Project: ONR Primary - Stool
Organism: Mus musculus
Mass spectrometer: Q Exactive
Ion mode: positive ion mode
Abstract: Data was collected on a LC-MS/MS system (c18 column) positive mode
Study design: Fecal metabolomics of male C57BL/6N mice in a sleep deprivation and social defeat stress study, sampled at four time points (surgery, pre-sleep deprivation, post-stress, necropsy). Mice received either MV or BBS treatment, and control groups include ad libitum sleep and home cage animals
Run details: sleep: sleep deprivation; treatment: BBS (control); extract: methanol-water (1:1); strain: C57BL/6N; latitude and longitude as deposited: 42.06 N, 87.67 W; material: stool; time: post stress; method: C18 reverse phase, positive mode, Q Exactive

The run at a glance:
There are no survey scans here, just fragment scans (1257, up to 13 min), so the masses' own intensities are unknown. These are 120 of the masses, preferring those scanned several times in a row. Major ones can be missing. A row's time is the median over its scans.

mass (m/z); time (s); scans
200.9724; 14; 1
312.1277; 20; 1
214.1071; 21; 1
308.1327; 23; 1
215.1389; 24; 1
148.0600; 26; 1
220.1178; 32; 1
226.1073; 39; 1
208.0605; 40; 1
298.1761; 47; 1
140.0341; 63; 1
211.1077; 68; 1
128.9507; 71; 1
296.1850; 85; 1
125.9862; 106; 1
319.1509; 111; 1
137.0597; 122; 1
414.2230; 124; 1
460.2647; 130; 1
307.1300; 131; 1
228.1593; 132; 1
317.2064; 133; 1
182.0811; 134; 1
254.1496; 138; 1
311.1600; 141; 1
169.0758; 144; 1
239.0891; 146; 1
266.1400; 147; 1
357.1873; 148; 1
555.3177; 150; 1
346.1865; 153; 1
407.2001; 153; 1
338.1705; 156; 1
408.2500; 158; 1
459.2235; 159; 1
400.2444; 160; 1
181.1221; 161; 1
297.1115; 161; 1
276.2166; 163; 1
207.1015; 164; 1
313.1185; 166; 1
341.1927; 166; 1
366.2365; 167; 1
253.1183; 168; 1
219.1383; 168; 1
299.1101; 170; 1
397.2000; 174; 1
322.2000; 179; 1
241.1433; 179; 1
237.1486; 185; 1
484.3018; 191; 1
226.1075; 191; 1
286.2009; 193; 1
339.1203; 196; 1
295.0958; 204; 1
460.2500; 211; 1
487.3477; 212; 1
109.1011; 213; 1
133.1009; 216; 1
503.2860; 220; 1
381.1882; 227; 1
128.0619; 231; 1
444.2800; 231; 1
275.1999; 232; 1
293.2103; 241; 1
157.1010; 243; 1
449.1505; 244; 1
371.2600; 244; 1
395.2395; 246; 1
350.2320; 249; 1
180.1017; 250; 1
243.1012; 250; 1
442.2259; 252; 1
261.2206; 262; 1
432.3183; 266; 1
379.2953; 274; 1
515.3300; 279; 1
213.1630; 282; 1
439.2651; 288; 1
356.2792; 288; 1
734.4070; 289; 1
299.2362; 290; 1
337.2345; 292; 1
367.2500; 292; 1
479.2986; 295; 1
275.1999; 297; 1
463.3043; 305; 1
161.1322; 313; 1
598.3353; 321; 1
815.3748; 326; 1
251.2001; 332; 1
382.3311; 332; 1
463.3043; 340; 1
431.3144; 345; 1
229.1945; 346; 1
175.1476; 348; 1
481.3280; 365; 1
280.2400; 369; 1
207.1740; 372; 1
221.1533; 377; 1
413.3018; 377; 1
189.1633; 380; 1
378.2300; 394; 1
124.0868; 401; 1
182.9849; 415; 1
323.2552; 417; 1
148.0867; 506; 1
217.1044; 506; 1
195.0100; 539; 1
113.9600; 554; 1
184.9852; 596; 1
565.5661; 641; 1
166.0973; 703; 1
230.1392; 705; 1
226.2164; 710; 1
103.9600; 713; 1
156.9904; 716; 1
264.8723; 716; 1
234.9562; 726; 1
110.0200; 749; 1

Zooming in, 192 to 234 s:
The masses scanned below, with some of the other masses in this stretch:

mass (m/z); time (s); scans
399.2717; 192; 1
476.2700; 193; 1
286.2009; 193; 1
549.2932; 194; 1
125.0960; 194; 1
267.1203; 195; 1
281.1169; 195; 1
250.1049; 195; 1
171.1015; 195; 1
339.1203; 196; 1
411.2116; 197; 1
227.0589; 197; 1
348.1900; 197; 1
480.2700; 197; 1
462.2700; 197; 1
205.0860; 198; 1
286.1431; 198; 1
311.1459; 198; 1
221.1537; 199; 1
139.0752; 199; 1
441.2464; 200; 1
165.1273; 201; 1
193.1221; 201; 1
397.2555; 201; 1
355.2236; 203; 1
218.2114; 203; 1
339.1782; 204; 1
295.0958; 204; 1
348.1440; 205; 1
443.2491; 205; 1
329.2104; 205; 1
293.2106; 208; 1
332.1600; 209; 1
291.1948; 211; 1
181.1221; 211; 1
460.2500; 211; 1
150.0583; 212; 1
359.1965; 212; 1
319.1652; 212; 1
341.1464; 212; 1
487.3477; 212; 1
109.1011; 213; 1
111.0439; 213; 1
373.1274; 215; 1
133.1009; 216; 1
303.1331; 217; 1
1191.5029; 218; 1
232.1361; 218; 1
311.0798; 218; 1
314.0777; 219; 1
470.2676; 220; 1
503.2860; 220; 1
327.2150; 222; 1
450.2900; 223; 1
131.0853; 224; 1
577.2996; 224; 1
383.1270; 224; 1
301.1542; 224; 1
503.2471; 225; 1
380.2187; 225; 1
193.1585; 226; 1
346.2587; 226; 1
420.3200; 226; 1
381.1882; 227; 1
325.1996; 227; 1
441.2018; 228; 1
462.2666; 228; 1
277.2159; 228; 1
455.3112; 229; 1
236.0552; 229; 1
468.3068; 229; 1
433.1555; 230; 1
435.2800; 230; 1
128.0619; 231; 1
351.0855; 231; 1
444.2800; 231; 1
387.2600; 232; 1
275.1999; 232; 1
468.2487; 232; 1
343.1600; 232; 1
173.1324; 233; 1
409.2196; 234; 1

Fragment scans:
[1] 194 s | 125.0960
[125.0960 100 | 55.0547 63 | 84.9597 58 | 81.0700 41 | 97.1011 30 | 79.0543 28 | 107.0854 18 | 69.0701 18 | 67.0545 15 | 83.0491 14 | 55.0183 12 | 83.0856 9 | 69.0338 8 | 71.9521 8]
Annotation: Ion C8H13O+, likely [M+H]+ of C8H12O; structure open.
Assigned peaks:
- 55.0183: C3H3O+
- 55.0547: C4H7+
- 67.0545: C5H7+
- 69.0338: C4H5O+
- 69.0701: C5H9+
- 79.0543: C6H7+
- 81.0700: C6H9+
- 83.0491: C5H7O+
- 83.0856: C6H11+
- 97.1011: C7H13+
- 107.0854: C8H11+
- 125.0960: precursor

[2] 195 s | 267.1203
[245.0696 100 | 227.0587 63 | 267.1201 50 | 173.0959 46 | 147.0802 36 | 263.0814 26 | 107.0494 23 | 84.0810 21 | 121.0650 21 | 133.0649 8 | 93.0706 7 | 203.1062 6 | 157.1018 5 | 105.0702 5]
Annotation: Low-mass fragments fit 157.1018 C12H13+, 105.0702 C8H9+, 84.0810 C5H10N+. Often a marker: 84.0810 (lysine or pipecolate immonium); isomers are possible.

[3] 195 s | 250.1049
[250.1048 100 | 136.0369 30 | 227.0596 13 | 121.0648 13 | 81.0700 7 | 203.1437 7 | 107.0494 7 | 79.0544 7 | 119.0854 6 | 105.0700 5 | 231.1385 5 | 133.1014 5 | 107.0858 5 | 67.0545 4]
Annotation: Best ion formula, uncertain: C11H17NNaO4+. This scan alone may not settle the call.
Assigned peaks:
- 67.0545: C5H7+
- 79.0544: C6H7+
- 81.0700: C6H9+
- 105.0700: C8H9+
- 107.0494: C7H7O+
- 107.0858: C8H11+
- 119.0854: C9H11+
- 121.0648: C8H9O+
- 133.1014: C10H13+
- 136.0369: C5H7NNaO2+
- 250.1048: precursor

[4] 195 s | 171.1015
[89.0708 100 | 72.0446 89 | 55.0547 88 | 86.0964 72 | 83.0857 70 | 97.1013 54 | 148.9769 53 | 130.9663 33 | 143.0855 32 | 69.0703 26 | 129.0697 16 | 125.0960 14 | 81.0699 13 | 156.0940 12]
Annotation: Neutral losses: CH2O2 to 125.0960, C2H2O3 to 97.1013. Low-mass fragments fit 125.0960 C8H13O+, 97.1013 C7H13+, 83.0857 C6H11+, 81.0699 C6H9+, 69.0703 C5H9+, 55.0547 C4H7+.

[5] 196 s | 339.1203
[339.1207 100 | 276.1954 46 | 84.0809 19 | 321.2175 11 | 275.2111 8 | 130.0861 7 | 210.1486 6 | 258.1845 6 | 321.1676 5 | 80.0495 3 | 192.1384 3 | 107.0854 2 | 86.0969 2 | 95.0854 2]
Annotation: Low-mass fragments fit 130.0861 C6H12NO2+, 107.0854 C8H11+, 84.0809 C5H10N+, 80.0495 C5H6N+. Often a marker: 84.0809 (lysine or pipecolate immonium); isomers are possible.

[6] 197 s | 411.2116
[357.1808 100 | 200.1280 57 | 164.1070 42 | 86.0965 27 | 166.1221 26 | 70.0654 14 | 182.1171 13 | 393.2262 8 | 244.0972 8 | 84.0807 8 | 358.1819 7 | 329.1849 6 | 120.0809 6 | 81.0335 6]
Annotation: Ion C20H31N2O7+, likely [M+H]+ of C20H30N2O7; structure open. Likely class: Carboxylic acids and derivatives. This scan alone may not settle the call.
Assigned peaks:
- 70.0654: C4H8N+
- 81.0335: C5H5O+
- 84.0807: C5H10N+
- 86.0965: C5H12N+
- 120.0809: C8H10N+
- 164.1070: C10H14NO+
- 166.1221: C10H16NO+
- 182.1171: C10H16NO2+
- 200.1280: C10H18NO3+
- 329.1849: C19H25N2O3+
- 357.1808: C20H25N2O4+

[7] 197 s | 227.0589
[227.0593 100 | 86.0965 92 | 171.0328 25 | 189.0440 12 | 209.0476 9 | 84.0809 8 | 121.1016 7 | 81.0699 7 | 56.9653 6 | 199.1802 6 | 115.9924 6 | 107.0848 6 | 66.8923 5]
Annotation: Likely metal adduct ion. This scan alone may not settle the call.

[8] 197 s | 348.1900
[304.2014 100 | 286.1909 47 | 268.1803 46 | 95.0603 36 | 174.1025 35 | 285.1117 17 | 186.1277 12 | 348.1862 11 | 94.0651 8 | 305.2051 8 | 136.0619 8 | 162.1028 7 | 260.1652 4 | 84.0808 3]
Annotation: Ranked ion formulas (unconfirmed): C18H26N3O4+ 0.28. Neutral losses: CO2 to 304.2014. Low-mass fragments fit 174.1025 C10H12N3+, 95.0603 C5H7N2+, 94.0651 C6H8N+.

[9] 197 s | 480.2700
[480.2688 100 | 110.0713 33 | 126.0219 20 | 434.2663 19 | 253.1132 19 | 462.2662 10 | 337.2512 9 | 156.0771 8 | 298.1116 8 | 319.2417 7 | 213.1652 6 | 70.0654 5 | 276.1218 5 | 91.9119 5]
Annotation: Neutral losses: CH2O2 to 434.2663. Low-mass fragments fit 110.0713 C5H8N3+, 70.0654 C4H8N+. Often a marker: 110.0713 (histidine immonium), 70.0654 (proline immonium); isomers are possible.

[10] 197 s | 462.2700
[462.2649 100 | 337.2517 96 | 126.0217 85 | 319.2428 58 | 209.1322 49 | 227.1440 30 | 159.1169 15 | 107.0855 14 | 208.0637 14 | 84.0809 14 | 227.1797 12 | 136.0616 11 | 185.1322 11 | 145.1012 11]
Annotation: Low-mass fragments fit 159.1169 C12H15+, 145.1012 C11H13+, 136.0616 C5H6N5+, 107.0855 C8H11+, 84.0809 C5H10N+.

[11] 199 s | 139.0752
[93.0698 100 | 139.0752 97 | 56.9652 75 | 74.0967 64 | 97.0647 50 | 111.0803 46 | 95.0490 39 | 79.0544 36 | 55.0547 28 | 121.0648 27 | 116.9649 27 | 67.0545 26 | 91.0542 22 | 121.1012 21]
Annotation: Ion formula C8H11O2+; adduct and structure open.
Assigned peaks:
- 55.0547: C4H7+
- 67.0545: C5H7+
- 79.0544: C6H7+
- 91.0542: C7H7+
- 93.0698: C7H9+
- 95.0490: C6H7O+
- 97.0647: C6H9O+
- 111.0803: C7H11O+
- 121.0648: C8H9O+
- 139.0752: precursor

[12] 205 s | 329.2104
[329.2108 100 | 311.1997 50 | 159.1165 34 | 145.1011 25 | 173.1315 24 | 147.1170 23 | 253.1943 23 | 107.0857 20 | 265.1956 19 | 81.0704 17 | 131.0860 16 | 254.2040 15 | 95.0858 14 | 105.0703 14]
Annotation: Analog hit: Resibufogenin | CC12CCC(O)CC1CCC1C2CCC2(C)C(c3ccc(=O)oc3)CC3OC312 | [M+H]+ | delta -56.0262 | -C3H4O. (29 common, 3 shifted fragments) So [M+H]+ of C21H28O3. The formula is firmer than the structure.
Assigned peaks:
- 81.0704: C6H9+
- 95.0858: C7H11+
- 105.0703: C8H9+
- 107.0857: C8H11+
- 131.0860: C10H11+
- 145.1011: C11H13+
- 147.1170: C11H15+
- 159.1165: C12H15+
- 173.1315: C13H17+
- 253.1943: C19H25+
- 265.1956: C20H25+
- 311.1997: C21H27O2+
- 329.2108: precursor

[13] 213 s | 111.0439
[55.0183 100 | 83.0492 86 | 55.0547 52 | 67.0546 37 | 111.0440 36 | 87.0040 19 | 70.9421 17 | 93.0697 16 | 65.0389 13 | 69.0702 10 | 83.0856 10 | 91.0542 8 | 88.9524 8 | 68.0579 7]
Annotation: Ion formula C6H7O2+; adduct and structure open.
Assigned peaks:
- 55.0183: C3H3O+
- 55.0547: C4H7+
- 65.0389: C5H5+
- 67.0546: C5H7+
- 83.0492: C5H7O+
- 111.0440: precursor

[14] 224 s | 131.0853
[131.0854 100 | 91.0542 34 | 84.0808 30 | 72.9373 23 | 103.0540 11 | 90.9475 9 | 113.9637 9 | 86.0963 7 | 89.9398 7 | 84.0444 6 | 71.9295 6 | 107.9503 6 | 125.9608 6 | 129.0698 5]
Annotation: Neutral losses: C2H4 to 103.0540. Low-mass fragments fit 129.0698 C10H9+, 103.0540 C8H7+, 91.0542 C7H7+. Often a marker: 91.0542 (benzyl or tropylium); isomers are possible.

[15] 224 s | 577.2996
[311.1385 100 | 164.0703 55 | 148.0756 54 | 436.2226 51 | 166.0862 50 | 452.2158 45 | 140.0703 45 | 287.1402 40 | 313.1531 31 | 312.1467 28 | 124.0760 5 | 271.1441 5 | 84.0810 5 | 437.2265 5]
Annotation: Best ion formula, uncertain: C32H41N4O6+.
Assigned peaks:
- 84.0810: C5H10N+
- 124.0760: C7H10NO+
- 140.0703: C7H10NO2+
- 148.0756: C9H10NO+
- 164.0703: C9H10NO2+
- 166.0862: C9H12NO2+
- 271.1441: C16H19N2O2+
- 287.1402: C16H19N2O3+
- 311.1385: C18H19N2O3+
- 312.1467: C18H20N2O3+•
- 313.1531: C18H21N2O3+
- 436.2226: C25H30N3O4+
- 452.2158: C25H30N3O5+

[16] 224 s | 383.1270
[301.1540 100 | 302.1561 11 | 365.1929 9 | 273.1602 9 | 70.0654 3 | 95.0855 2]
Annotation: Ranked ion formulas (unconfirmed): C17H23N2O6S+ 0.24.

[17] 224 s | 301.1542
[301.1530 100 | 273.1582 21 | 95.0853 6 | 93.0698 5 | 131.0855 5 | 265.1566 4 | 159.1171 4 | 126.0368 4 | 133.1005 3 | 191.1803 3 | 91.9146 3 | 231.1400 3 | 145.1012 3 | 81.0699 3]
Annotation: Best ion formula, uncertain: C17H21N2O3+.

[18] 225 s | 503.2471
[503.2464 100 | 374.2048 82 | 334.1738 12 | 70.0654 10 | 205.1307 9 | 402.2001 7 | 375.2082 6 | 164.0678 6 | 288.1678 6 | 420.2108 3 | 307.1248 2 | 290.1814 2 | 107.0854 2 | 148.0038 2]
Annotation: Neutral losses: C5H7NO3 to 374.2048. Low-mass fragments fit 70.0654 C4H8N+.

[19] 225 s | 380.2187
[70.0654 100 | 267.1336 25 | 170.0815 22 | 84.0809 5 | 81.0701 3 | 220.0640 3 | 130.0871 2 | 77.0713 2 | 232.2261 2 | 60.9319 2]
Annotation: Ranked ion formulas (unconfirmed): C19H30N3O5+ 0.08. Low-mass fragments fit 170.0815 C8H12NO3+, 70.0654 C4H8N+. Often a marker: 70.0654 (proline immonium); isomers are possible.

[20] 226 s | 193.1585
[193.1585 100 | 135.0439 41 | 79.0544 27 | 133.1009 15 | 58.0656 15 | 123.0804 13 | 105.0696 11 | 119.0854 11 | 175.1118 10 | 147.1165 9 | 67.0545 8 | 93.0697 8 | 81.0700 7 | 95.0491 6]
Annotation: Ion formula C13H21O+; adduct and structure open.
Assigned peaks:
- 67.0545: C5H7+
- 79.0544: C6H7+
- 81.0700: C6H9+
- 93.0697: C7H9+
- 95.0491: C6H7O+
- 105.0696: C8H9+
- 119.0854: C9H11+
- 123.0804: C8H11O+
- 133.1009: C10H13+
- 147.1165: C11H15+
- 193.1585: precursor

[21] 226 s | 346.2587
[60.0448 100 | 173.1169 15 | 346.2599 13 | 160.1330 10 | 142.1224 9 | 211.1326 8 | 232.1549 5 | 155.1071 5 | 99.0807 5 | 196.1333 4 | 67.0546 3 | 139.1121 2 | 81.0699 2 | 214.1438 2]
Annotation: Ion C18H36NO5+, likely [M+H]+ of C18H35NO5; structure open. This scan alone may not settle the call.
Assigned peaks:
- 60.0448: C2H6NO+
- 99.0807: C6H11O+
- 142.1224: C8H16NO+
- 155.1071: C9H15O2+
- 160.1330: C8H18NO2+
- 173.1169: C9H17O3+
- 232.1549: C11H22NO4+
- 346.2599: precursor

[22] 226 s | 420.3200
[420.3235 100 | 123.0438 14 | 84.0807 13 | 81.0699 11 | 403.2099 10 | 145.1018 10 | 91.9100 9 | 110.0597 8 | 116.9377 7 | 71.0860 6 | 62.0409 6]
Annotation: Best ion formula, uncertain: C24H42N3O3+. This scan alone may not settle the call.
Assigned peaks:
- 71.0860: C5H11+
- 81.0699: C6H9+
- 84.0807: C5H10N+
- 110.0597: C6H8NO+
- 123.0438: C7H7O2+
- 145.1018: C11H13+
- 420.3235: precursor

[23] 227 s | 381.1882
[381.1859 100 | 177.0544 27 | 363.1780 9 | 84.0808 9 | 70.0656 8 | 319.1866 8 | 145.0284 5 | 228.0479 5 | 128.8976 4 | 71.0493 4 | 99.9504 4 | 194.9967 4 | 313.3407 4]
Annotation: Neutral losses: H2O to 363.1780. Low-mass fragments fit 84.0808 C5H10N+, 71.0493 C4H7O+, 70.0656 C4H8N+. Often a marker: 84.0808 (lysine or pipecolate immonium), 70.0656 (proline immonium); isomers are possible.

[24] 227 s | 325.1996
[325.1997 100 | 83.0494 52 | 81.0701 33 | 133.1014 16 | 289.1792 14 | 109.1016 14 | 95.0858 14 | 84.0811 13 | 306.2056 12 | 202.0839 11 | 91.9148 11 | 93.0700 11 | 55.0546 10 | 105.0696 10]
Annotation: Neutral losses: 2 H2O to 289.1792. Low-mass fragments fit 133.1014 C10H13+, 109.1016 C8H13+, 105.0696 C8H9+, 95.0858 C7H11+, 93.0700 C7H9+, 84.0811 C5H10N+, 83.0494 C5H7O+, 81.0701 C6H9+, 55.0546 C4H7+. Often a marker: 84.0811 (lysine or pipecolate immonium); isomers are possible.

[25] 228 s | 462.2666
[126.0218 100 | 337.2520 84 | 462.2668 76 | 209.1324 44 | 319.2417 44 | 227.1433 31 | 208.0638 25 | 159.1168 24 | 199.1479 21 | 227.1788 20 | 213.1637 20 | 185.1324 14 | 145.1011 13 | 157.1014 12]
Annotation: Best ion formula, uncertain: C26H40NO4S+.
Assigned peaks:
- 126.0218: C2H8NO3S+
- 145.1011: C11H13+
- 157.1014: C12H13+
- 159.1168: C12H15+
- 185.1324: C14H17+
- 199.1479: C15H19+
- 208.0638: C7H14NO4S+
- 209.1324: C16H17+
- 213.1637: C16H21+
- 227.1433: C16H19O+
- 227.1788: C17H23+
- 319.2417: C24H31+
- 337.2520: C24H33O+
- 462.2668: precursor

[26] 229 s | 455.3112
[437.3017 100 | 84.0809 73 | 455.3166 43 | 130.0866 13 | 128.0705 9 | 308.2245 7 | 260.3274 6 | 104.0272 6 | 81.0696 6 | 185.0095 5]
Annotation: Ion formula C24H43N2O6+; adduct and structure open.
Assigned peaks:
- 81.0696: C6H9+
- 84.0809: C5H10N+
- 128.0705: C6H10NO2+
- 130.0866: C6H12NO2+
- 437.3017: C24H41N2O5+
- 455.3166: precursor

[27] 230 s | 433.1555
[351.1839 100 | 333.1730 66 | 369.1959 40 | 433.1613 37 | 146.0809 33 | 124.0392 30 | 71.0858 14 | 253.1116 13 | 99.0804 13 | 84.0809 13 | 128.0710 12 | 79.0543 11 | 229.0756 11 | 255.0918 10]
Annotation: Low-mass fragments fit 146.0809 C6H12NO3+, 128.0710 C6H10NO2+, 124.0392 C6H6NO2+, 99.0804 C6H11O+, 84.0809 C5H10N+, 79.0543 C6H7+, 71.0858 C5H11+.

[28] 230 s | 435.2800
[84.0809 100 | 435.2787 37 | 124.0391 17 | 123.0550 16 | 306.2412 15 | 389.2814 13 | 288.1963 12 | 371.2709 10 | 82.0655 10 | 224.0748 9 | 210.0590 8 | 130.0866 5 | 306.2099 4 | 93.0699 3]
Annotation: Low-mass fragments fit 124.0391 C6H6NO2+, 84.0809 C5H10N+, 82.0655 C5H8N+. Often a marker: 84.0809 (lysine or pipecolate immonium); isomers are possible.

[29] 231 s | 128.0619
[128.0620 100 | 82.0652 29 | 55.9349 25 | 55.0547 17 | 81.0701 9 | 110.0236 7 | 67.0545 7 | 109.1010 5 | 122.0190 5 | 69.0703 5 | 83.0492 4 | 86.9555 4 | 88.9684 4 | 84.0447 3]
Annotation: Not annotated.

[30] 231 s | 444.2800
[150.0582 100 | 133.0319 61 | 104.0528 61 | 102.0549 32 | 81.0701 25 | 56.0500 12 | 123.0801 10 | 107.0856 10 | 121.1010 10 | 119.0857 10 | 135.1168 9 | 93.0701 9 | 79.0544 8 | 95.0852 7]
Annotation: Low-mass fragments fit 135.1168 C10H15+, 121.1010 C9H13+, 119.0857 C9H11+, 107.0856 C8H11+, 102.0549 C4H8NO2+, 95.0852 C7H11+, 93.0701 C7H9+, 81.0701 C6H9+, 79.0544 C6H7+, 56.0500 C3H6N+.

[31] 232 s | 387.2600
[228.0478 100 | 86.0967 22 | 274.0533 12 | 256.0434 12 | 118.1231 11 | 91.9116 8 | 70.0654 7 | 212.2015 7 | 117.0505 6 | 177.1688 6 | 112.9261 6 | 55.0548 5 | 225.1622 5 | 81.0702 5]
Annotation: Low-mass fragments fit 118.1231 C6H16NO+, 86.0967 C5H12N+, 81.0702 C6H9+, 70.0654 C4H8N+, 55.0548 C4H7+. Often a marker: 86.0967 (leucine or isoleucine immonium); isomers are possible.

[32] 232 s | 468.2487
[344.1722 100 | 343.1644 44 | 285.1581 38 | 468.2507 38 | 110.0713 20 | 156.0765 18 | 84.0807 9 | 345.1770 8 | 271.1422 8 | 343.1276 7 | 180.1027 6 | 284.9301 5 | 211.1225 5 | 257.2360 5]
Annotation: Best ion formula, uncertain: C26H34N3O5+. This spectrum alone may not be enough to confirm it.
Assigned peaks:
- 84.0807: C5H10N+
- 110.0713: C5H8N3+
- 156.0765: C6H10N3O2+
- 180.1027: C10H14NO2+
- 211.1225: C14H15N2+
- 285.1581: C14H23NO5+•
- 343.1276: C18H19N2O5+
- 343.1644: C19H23N2O4+
- 344.1722: C19H24N2O4+•
- 468.2507: precursor

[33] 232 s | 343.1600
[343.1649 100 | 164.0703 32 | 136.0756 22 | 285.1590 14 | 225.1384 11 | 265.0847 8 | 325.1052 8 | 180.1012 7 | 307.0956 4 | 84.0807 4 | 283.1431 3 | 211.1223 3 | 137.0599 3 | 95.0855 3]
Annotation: Low-mass fragments fit 137.0599 C8H9O2+, 136.0756 C8H10NO+, 95.0855 C7H11+, 84.0807 C5H10N+. Often a marker: 136.0756 (tyrosine immonium); isomers are possible.

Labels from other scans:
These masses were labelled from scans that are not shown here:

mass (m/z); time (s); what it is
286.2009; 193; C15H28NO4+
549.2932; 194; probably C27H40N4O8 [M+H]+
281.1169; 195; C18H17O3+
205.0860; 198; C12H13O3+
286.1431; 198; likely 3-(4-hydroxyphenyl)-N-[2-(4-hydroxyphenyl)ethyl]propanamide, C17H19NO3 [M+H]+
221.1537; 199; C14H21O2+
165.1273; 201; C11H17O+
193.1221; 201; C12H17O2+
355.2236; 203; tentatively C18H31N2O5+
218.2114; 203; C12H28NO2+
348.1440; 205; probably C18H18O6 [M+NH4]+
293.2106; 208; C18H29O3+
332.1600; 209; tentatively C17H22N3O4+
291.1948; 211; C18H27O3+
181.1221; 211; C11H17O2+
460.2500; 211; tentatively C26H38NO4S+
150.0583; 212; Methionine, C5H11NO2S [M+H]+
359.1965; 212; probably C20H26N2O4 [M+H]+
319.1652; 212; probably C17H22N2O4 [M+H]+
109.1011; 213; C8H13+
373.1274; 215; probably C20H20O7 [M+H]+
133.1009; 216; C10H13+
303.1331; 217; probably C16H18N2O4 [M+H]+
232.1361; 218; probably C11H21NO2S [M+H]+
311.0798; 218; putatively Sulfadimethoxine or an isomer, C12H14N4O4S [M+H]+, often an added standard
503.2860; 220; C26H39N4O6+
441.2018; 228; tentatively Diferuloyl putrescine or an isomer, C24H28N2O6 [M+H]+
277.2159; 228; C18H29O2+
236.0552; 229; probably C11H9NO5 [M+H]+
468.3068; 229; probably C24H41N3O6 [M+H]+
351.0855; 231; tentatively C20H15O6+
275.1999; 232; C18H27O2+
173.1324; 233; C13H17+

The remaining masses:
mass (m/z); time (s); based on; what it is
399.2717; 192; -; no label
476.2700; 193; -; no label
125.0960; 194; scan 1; probably C8H12O [M+H]+
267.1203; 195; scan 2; no label
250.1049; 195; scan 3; tentatively C11H17NNaO4+
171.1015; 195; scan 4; no label
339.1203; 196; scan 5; no label
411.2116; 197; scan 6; probably C20H30N2O7 [M+H]+
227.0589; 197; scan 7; probably a metal adduct ion
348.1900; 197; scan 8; no label
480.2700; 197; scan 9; no label
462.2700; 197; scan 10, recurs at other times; no label (perhaps background, or a peak's tail)
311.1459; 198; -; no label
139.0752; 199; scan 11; C8H11O2+
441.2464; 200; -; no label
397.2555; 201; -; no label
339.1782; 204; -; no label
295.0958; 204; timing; probably [M+H-2H2O]+ of the molecule that gives 348.1440 (C18H18O6)
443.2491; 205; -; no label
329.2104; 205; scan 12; probably C21H28O3 [M+H]+
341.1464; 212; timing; probably [M+Na]+ of the molecule that gives 319.1652 (C17H22N2O4)
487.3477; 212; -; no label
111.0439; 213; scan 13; C6H7O2+
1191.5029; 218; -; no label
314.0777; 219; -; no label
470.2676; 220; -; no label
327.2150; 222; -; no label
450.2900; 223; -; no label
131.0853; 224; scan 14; no label
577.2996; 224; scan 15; tentatively C32H41N4O6+
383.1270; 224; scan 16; no label
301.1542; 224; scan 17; tentatively C17H21N2O3+
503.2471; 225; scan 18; no label
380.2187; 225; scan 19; no label
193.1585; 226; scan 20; C13H21O+
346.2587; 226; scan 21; probably C18H35NO5 [M+H]+
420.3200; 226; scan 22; tentatively C24H42N3O3+
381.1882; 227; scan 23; no label
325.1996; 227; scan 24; no label
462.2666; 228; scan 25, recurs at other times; tentatively C26H40NO4S+ (perhaps background, or a peak's tail)
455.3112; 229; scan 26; C24H43N2O6+
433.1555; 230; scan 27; no label
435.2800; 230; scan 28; no label
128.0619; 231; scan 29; no label
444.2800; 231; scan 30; no label
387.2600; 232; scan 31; no label
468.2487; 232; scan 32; tentatively C26H34N3O5+
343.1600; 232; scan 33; no label
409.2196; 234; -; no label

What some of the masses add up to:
- At 205 s, 2 masses probably come from one molecule, C18H18O6: 348.1440 [M+NH4]+ and 295.0958 [M+H-2H2O]+.
- At 212 s, 2 masses probably come from one molecule, C17H22N2O4: 319.1652 [M+H]+ and 341.1464 [M+Na]+.